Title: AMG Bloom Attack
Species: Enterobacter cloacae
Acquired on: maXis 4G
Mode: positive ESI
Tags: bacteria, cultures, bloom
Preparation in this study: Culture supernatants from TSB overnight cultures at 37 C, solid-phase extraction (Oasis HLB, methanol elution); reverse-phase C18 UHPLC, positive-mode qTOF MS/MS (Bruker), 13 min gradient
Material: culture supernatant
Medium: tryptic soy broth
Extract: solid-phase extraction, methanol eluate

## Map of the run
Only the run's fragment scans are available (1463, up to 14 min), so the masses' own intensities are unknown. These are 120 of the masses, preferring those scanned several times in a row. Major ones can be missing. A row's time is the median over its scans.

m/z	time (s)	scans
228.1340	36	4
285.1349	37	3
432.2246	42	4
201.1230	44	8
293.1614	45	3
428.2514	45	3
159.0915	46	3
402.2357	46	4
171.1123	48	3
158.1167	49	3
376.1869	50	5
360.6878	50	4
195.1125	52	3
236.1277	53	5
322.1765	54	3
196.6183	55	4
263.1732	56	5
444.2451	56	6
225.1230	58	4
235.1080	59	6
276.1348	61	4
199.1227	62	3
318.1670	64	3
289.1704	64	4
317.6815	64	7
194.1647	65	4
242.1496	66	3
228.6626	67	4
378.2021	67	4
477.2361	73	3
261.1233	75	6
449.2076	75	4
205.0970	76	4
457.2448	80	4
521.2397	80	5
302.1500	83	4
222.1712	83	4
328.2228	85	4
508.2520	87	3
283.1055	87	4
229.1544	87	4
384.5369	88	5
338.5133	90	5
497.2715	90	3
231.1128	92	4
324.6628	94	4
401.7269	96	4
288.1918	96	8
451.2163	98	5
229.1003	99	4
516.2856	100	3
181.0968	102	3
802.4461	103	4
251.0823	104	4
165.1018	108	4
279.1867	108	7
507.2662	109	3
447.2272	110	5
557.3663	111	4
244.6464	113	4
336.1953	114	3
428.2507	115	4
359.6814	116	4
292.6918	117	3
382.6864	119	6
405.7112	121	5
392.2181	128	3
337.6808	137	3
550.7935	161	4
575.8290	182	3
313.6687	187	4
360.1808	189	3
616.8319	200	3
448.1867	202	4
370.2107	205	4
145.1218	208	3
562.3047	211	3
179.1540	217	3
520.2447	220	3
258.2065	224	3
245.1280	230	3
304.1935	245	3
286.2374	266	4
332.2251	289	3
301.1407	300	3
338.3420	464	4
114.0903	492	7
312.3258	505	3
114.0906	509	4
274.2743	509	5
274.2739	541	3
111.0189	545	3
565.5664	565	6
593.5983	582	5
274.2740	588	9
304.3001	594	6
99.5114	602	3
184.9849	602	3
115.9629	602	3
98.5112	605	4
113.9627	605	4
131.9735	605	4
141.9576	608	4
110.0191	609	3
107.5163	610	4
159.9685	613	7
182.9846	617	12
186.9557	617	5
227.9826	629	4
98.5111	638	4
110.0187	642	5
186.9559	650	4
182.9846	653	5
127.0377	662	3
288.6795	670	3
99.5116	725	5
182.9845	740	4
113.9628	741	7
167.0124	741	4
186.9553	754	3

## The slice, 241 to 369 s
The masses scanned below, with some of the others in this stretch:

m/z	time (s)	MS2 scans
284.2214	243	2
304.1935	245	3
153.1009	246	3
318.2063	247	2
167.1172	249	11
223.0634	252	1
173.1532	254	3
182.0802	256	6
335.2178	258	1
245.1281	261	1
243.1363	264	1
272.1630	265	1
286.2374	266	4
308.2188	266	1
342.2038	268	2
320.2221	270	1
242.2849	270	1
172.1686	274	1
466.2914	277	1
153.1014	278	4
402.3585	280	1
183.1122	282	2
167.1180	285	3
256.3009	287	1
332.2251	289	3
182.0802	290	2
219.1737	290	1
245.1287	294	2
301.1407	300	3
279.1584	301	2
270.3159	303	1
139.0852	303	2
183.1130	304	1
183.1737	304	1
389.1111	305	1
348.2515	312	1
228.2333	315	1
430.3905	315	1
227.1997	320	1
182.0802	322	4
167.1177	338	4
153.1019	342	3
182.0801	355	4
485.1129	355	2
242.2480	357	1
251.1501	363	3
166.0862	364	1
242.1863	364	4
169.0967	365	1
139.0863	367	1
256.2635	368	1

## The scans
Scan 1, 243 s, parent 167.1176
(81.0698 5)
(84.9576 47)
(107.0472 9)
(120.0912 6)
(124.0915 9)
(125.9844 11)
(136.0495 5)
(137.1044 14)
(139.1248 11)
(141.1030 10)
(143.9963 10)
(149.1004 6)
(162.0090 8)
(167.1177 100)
Tentative composition C9H15N2O+. A better scan would help confirm this.

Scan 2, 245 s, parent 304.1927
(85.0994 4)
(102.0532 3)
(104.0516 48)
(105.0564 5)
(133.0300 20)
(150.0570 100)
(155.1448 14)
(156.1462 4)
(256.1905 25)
Tentatively 2-(decanoylamino)-4-methylsulfanylbutanoic acid, CCCCCCCCCC(=O)NC(CCSC)C(=O)O or a related isomer (C15H29NO3S, [M+H]+). A better scan would help confirm this. (p = 0.68).
Assigned peaks: 104.0516 C4H10NS+ | 150.0570 C5H12NO2S+
Candidates for C15H29NO3S [M+H]+, with the chance of each: 2-(decanoylamino)-4-methylsulfanylbutanoic acid, CCCCCCCCCC(=O)NC(CCSC)C(=O)O: 0.29 | not listed: 0.71

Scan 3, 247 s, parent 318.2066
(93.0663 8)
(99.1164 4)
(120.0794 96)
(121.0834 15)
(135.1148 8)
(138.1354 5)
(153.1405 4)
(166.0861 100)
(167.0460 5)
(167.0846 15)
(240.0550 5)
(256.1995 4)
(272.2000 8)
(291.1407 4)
Ion formula C19H28NO3+; adduct and structure open. A better scan would help confirm this. (p = 0.98).
Assigned peaks: 99.1164 C7H15+ | 120.0794 C8H10N+ | 166.0861 C9H12NO2+ | 167.0846 C13H11+ | 272.2000 C18H26NO+

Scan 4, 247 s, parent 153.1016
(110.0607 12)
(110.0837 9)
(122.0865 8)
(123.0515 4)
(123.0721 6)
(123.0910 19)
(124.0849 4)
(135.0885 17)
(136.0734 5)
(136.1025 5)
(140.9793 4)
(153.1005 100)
Tentative composition C8H13N2O+. A better scan would help confirm this.

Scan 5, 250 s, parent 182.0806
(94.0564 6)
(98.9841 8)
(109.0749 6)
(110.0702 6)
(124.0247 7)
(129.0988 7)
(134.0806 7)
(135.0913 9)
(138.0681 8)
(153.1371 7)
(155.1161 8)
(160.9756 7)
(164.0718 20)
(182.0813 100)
Tentative composition C9H12NO3+. A better scan would help confirm this.

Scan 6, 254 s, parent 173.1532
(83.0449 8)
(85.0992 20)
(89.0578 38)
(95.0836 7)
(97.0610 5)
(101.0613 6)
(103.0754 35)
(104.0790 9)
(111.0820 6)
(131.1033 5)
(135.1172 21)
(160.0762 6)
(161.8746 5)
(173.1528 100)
Ion formula C10H21O2+; adduct and structure open. A better scan would help confirm this.

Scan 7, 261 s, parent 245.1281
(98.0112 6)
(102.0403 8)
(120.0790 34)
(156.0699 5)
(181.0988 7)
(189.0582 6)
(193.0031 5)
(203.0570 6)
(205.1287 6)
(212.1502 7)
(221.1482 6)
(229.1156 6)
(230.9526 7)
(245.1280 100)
Ion C14H17N2O2+, likely [M+H]+ of C14H16N2O2; structure open.

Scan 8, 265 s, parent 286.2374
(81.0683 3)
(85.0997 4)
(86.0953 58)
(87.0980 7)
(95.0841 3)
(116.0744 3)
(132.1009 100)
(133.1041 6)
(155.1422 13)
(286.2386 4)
Ion C16H32NO3+, likely [M+H]+ of C16H31NO3; structure open. A better scan would help confirm this. (p = 0.85).
Assigned peaks: 85.0997 C6H13+ | 86.0953 C5H12N+ | 132.1009 C6H14NO2+ | 155.1422 C10H19O+ | 286.2386 C16H32NO3+ precursor
Candidates for C16H31NO3 [M+H]+, with the chance of each: Leu-C10:0, CCCCCCCCCC(=O)NC(CC(C)C)C(=O)O: 0.17 | 2-(decanoylamino)-3-methylpentanoic acid, CCCCCCCCCC(=O)NC(C(=O)O)C(C)CC (in silico): 0.03 | not listed: 0.80

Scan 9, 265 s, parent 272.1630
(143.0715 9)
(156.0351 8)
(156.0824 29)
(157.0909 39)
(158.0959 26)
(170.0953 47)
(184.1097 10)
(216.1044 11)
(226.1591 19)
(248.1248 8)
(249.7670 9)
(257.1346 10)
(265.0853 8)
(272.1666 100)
Fragments with one fitting formula: 170.0953 C12H12N+, 158.0959 C11H12N+. Formula: undetermined. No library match.

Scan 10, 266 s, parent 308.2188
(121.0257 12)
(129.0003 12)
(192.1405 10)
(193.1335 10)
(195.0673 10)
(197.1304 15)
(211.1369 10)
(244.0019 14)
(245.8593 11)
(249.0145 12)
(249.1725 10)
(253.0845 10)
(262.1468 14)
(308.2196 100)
Appears at about the same time as scan 8, and the two masses fit one molecule, C16H31NO3, as [M+H]+ there and [M+Na]+ here. The ion is then C16H31NNaO3+.

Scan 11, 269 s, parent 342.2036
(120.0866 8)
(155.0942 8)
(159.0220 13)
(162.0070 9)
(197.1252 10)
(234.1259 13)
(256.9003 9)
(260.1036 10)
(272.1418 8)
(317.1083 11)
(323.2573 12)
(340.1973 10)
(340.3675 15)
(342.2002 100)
Ion formula C19H29NNaO3+; adduct and structure open. This ion alone may not settle the call.

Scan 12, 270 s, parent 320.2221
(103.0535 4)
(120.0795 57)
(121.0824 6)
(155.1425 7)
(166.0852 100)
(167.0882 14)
[M+H]+, C19H29NO3, CCCCCCCCCC(=O)NC(Cc1ccccc1)C(=O)O, Phe-C10:0 [level 2].
Assigned peaks: 103.0535 C8H7+ | 120.0795 C8H10N+ phenylalanine immonium | 155.1425 C10H19O+ from *C(=O)CCCCCCCCC | 166.0852 C9H12NO2+ from *NC(Cc1ccccc1)C(=O)O

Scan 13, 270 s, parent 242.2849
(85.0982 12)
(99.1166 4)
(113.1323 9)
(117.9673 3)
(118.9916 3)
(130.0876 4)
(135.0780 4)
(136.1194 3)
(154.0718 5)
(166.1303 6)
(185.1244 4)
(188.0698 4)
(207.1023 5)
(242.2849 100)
Fragments with one fitting formula: 113.1323 C8H17+, 99.1166 C7H15+. Formula: undetermined. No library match.

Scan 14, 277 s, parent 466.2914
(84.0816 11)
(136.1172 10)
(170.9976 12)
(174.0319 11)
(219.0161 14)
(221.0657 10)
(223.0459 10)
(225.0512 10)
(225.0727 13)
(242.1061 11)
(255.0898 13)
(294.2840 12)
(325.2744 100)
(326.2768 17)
Ion formula C22H45NO7P+; adduct and structure open. A better scan would help confirm this.

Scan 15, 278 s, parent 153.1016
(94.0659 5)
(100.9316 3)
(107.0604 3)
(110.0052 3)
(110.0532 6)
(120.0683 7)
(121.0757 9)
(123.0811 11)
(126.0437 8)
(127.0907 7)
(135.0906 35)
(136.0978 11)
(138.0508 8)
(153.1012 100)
Ion C8H13N2O+, likely [M+H]+ of C8H12N2O; structure open. A better scan would help confirm this. (p = 0.84).
Assigned peaks: 107.0604 C6H7N2+ | 120.0683 C7H8N2+• | 121.0757 C7H9N2+ | 135.0906 C8H11N2+ | 136.0978 C8H12N2+• | 153.1012 C8H13N2O+ precursor
Candidates for C8H12N2O [M+H]+, with the chance of each: 2-[(1-methyl-2-pyridinylidene)amino]ethanol, Cn1ccccc1=NCCO: 0.05 | 2-(pyridin-2-ylmethylamino)ethanol, OCCNCc1ccccn1: 0.05 | not listed: 0.90

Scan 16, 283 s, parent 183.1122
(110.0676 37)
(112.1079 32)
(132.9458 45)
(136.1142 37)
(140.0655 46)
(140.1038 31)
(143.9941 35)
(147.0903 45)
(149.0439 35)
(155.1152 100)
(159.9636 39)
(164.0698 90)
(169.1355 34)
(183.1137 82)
Tentative composition C9H15N2O2+. A better scan would help confirm this.

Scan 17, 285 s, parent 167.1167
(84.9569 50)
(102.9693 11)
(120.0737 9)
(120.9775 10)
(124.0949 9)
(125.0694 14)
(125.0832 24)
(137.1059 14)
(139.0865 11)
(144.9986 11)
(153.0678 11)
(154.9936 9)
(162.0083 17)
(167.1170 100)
Mass differences fit CH2O to 137.1059, C3H6 to 125.0694. Formula: undetermined. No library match.

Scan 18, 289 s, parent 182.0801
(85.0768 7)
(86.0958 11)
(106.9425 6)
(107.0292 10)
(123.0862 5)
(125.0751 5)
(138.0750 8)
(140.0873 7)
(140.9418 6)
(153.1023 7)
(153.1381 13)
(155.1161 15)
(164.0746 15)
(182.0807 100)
Fragments with one fitting formula: 86.0958 C5H12N+. Commonly read as 86.0958 (leucine or isoleucine immonium), though other structures fit. Formula: undetermined. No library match.

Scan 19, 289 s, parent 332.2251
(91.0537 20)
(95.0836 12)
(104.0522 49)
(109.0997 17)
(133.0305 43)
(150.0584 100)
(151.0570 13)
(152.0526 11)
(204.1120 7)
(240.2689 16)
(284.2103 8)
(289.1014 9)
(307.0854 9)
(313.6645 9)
Likely Met-C12:0, CCCCCCCCCCCC(=O)NC(CCSC)C(=O)O or a close isomer (C17H33NO3S, [M+H]+). (p = 0.75). Likely class: Carboxylic acids and derivatives.
Assigned peaks: 91.0537 C7H7+ | 104.0522 C4H10NS+ | 109.0997 C8H13+ | 133.0305 C5H9O2S+ | 150.0584 C5H12NO2S+ | 151.0570 C9H11S+ | 152.0526 C8H10NS+
Candidates for C17H33NO3S [M+H]+, with the chance of each: Met-C12:0, CCCCCCCCCCCC(=O)NC(CCSC)C(=O)O: 0.43 | not listed: 0.57

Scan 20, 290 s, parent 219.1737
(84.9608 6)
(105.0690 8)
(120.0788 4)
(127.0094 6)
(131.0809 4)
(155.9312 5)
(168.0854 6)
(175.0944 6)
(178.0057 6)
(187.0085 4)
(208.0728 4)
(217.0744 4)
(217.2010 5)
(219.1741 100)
Fragments with one fitting formula: 105.0690 C8H9+. Formula: undetermined. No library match.

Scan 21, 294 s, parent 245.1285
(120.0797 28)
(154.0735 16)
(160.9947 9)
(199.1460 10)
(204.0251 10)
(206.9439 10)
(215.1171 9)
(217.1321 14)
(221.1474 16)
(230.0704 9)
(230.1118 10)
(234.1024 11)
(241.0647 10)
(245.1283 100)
Ion C14H17N2O2+, likely [M+H]+ of C14H16N2O2; structure open.

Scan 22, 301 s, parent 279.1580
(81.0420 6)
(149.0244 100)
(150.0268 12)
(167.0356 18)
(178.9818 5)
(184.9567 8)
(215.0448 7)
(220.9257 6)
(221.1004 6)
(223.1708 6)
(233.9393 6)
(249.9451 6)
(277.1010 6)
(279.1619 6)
Tentative composition C16H23O4+.

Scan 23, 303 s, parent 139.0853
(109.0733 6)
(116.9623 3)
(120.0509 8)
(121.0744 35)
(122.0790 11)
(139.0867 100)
Mass differences fit H2O to 121.0744, CH2O to 109.0733. Formula: undetermined. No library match.

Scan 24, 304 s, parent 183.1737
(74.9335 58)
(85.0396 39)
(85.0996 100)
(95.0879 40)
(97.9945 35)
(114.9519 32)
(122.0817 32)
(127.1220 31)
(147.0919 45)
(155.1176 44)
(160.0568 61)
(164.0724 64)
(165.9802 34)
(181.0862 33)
Fragments with one fitting formula: 127.1220 C7H15N2+. Formula: undetermined. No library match.

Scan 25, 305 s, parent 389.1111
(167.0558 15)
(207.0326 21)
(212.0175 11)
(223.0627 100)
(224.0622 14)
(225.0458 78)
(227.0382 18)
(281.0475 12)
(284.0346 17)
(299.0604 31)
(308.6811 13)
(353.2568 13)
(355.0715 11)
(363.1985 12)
Fragments with one fitting formula: 167.0558 C6H7N4O2+. Formula: undetermined. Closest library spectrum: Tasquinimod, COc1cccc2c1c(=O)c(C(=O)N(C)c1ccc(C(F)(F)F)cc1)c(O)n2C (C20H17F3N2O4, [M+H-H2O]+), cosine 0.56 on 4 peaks; too weak to name it.

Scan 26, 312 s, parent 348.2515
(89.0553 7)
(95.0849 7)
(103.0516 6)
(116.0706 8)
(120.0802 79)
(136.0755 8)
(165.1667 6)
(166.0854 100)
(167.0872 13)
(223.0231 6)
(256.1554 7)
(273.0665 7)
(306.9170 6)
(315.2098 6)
Ion formula C21H34NO3+; adduct and structure open. A better scan would help confirm this. (p = 0.96).
Assigned peaks: 95.0849 C7H11+ | 116.0706 C5H10NO2+ | 120.0802 C8H10N+ | 136.0755 C8H10NO+ | 166.0854 C9H12NO2+

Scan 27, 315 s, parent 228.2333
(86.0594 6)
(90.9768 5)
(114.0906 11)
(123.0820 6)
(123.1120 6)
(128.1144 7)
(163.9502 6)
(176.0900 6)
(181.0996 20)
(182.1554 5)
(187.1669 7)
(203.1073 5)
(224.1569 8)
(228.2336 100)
Fragments with one fitting formula: 114.0906 C6H12NO+, 86.0594 C4H8NO+. Formula: undetermined. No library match.

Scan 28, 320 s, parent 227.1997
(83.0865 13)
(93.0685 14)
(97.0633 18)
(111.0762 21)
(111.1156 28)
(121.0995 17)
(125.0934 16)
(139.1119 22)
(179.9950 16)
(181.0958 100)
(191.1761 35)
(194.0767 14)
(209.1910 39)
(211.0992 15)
Fragments with one fitting formula: 111.1156 C8H15+. Formula: undetermined. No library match.

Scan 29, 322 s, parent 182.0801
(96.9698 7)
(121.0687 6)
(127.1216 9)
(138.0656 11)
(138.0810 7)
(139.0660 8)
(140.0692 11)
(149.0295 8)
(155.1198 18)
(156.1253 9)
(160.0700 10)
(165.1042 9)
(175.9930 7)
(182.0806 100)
Mass differences fit C2H2O to 140.0692. Fragments with one fitting formula: 138.0656 C6H8N3O+. Formula: undetermined. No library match.

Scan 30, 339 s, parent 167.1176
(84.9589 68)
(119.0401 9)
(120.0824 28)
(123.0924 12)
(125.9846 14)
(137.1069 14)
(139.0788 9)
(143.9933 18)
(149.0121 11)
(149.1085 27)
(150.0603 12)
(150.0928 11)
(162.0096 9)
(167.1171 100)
Tentative composition C9H15N2O+. This ion alone may not settle the call.

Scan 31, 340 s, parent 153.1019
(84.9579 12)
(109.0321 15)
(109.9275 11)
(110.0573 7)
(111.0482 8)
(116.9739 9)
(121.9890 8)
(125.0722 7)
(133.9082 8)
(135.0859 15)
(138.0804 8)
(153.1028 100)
Ion formula C8H13N2O+; adduct and structure open. A better scan would help confirm this.

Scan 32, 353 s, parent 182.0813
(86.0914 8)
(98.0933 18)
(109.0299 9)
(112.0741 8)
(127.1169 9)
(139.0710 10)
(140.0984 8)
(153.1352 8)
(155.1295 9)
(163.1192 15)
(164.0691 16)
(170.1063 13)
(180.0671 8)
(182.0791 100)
Tentative composition C9H12NO3+. A better scan would help confirm this.

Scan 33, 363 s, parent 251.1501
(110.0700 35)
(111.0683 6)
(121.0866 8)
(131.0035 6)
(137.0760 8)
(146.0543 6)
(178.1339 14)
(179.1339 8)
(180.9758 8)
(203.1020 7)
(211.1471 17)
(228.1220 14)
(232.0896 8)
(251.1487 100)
Tentative composition C12H19N4O2+. A better scan would help confirm this.

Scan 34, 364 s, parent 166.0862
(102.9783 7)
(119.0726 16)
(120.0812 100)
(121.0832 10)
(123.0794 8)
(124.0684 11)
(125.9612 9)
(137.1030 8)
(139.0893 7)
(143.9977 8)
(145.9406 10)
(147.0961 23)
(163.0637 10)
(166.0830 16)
Ion C9H12NO2+, likely [M+H]+ of C9H11NO2; structure open.

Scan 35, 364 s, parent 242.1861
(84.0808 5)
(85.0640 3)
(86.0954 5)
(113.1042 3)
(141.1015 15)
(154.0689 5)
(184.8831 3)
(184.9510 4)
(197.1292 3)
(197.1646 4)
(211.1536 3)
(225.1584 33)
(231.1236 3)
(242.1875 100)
Mass differences fit NH3 to 225.1584, CH3NO to 197.1646. Candidate ion formulas, none certain: C12H24N3O2+, score 0.91. The first would be C12H23N3O2 as [M+H]+. If C12H24N3O2+: fragments: 225.1584 C12H21N2O2+, 197.1646 C11H21N2O+, 141.1015 C7H13N2O+, 86.0954 C5H12N+, 85.0640 C5H9O+, 84.0808 C5H10N+. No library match.

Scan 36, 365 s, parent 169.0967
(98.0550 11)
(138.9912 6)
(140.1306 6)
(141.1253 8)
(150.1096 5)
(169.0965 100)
Tentative composition C8H13N2O2+. A better scan would help confirm this.

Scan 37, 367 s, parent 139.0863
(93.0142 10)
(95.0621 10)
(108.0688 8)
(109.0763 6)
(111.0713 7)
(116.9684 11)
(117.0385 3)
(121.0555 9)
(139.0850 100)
Tentative composition C7H11N2O+. A better scan would help confirm this.

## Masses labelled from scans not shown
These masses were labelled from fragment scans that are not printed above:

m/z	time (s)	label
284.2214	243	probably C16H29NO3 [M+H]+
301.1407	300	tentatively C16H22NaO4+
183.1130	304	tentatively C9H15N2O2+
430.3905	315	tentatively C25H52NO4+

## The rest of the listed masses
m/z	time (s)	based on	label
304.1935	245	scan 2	tentatively 2-(decanoylamino)-4-methylsulfanylbutanoic acid or an isomer, C15H29NO3S [M+H]+
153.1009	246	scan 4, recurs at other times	tentatively C8H13N2O+ (perhaps background, or a peak's tail)
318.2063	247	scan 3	probably C19H28NO3+
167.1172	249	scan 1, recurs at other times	tentatively C9H15N2O+ (perhaps background, or a peak's tail)
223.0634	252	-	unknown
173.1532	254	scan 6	probably C10H21O2+
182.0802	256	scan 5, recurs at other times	tentatively C9H12NO3+ (perhaps background, or a peak's tail)
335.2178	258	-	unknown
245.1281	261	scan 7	probably C14H16N2O2 [M+H]+
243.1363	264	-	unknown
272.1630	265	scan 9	unknown
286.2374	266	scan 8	probably C16H31NO3 [M+H]+
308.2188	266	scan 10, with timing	probably [M+Na]+ of the molecule that gives 286.2374 (C16H31NO3)
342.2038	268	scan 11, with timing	probably [M+Na]+ of the molecule that gives 320.2221 (putatively Phe-C10:0)
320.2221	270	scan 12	putatively Phe-C10:0, C19H29NO3 [M+H]+
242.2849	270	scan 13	unknown
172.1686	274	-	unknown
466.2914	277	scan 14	probably C22H45NO7P+
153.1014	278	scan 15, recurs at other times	probably C8H12N2O [M+H]+ (perhaps background, or a peak's tail)
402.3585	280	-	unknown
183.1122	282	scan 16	tentatively C9H15N2O2+
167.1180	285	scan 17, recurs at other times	unknown (perhaps background, or a peak's tail)
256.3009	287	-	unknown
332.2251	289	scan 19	likely Met-C12:0 or an isomer, C17H33NO3S [M+H]+
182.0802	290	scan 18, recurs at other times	unknown (perhaps background, or a peak's tail)
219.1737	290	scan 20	unknown
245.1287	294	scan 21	probably C14H16N2O2 [M+H]+
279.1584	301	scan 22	tentatively C16H23O4+
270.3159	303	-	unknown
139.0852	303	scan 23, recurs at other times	unknown (perhaps background, or a peak's tail)
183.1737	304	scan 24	unknown
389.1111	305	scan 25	unknown
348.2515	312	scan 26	probably C21H34NO3+
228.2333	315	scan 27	unknown
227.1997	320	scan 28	unknown
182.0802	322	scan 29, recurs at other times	unknown (perhaps background, or a peak's tail)
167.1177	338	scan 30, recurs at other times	tentatively C9H15N2O+ (perhaps background, or a peak's tail)
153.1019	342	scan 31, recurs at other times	probably C8H13N2O+ (perhaps background, or a peak's tail)
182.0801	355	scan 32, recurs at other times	tentatively C9H12NO3+ (perhaps background, or a peak's tail)
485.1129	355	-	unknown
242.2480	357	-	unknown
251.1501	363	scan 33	tentatively C12H19N4O2+
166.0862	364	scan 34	probably C9H11NO2 [M+H]+
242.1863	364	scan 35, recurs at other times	unknown (perhaps background, or a peak's tail)
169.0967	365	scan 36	tentatively C8H13N2O2+
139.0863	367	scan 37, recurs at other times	tentatively C7H11N2O+ (perhaps background, or a peak's tail)
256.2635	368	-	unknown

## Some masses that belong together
- At 266 s, 2 masses probably come from one molecule, C16H31NO3: 286.2374 [M+H]+ and 308.2188 [M+Na]+.
- At 270 s, 2 masses probably come from one molecule, putatively Phe-C10:0 (C19H29NO3): 320.2221 [M+H]+ and 342.2038 [M+Na]+.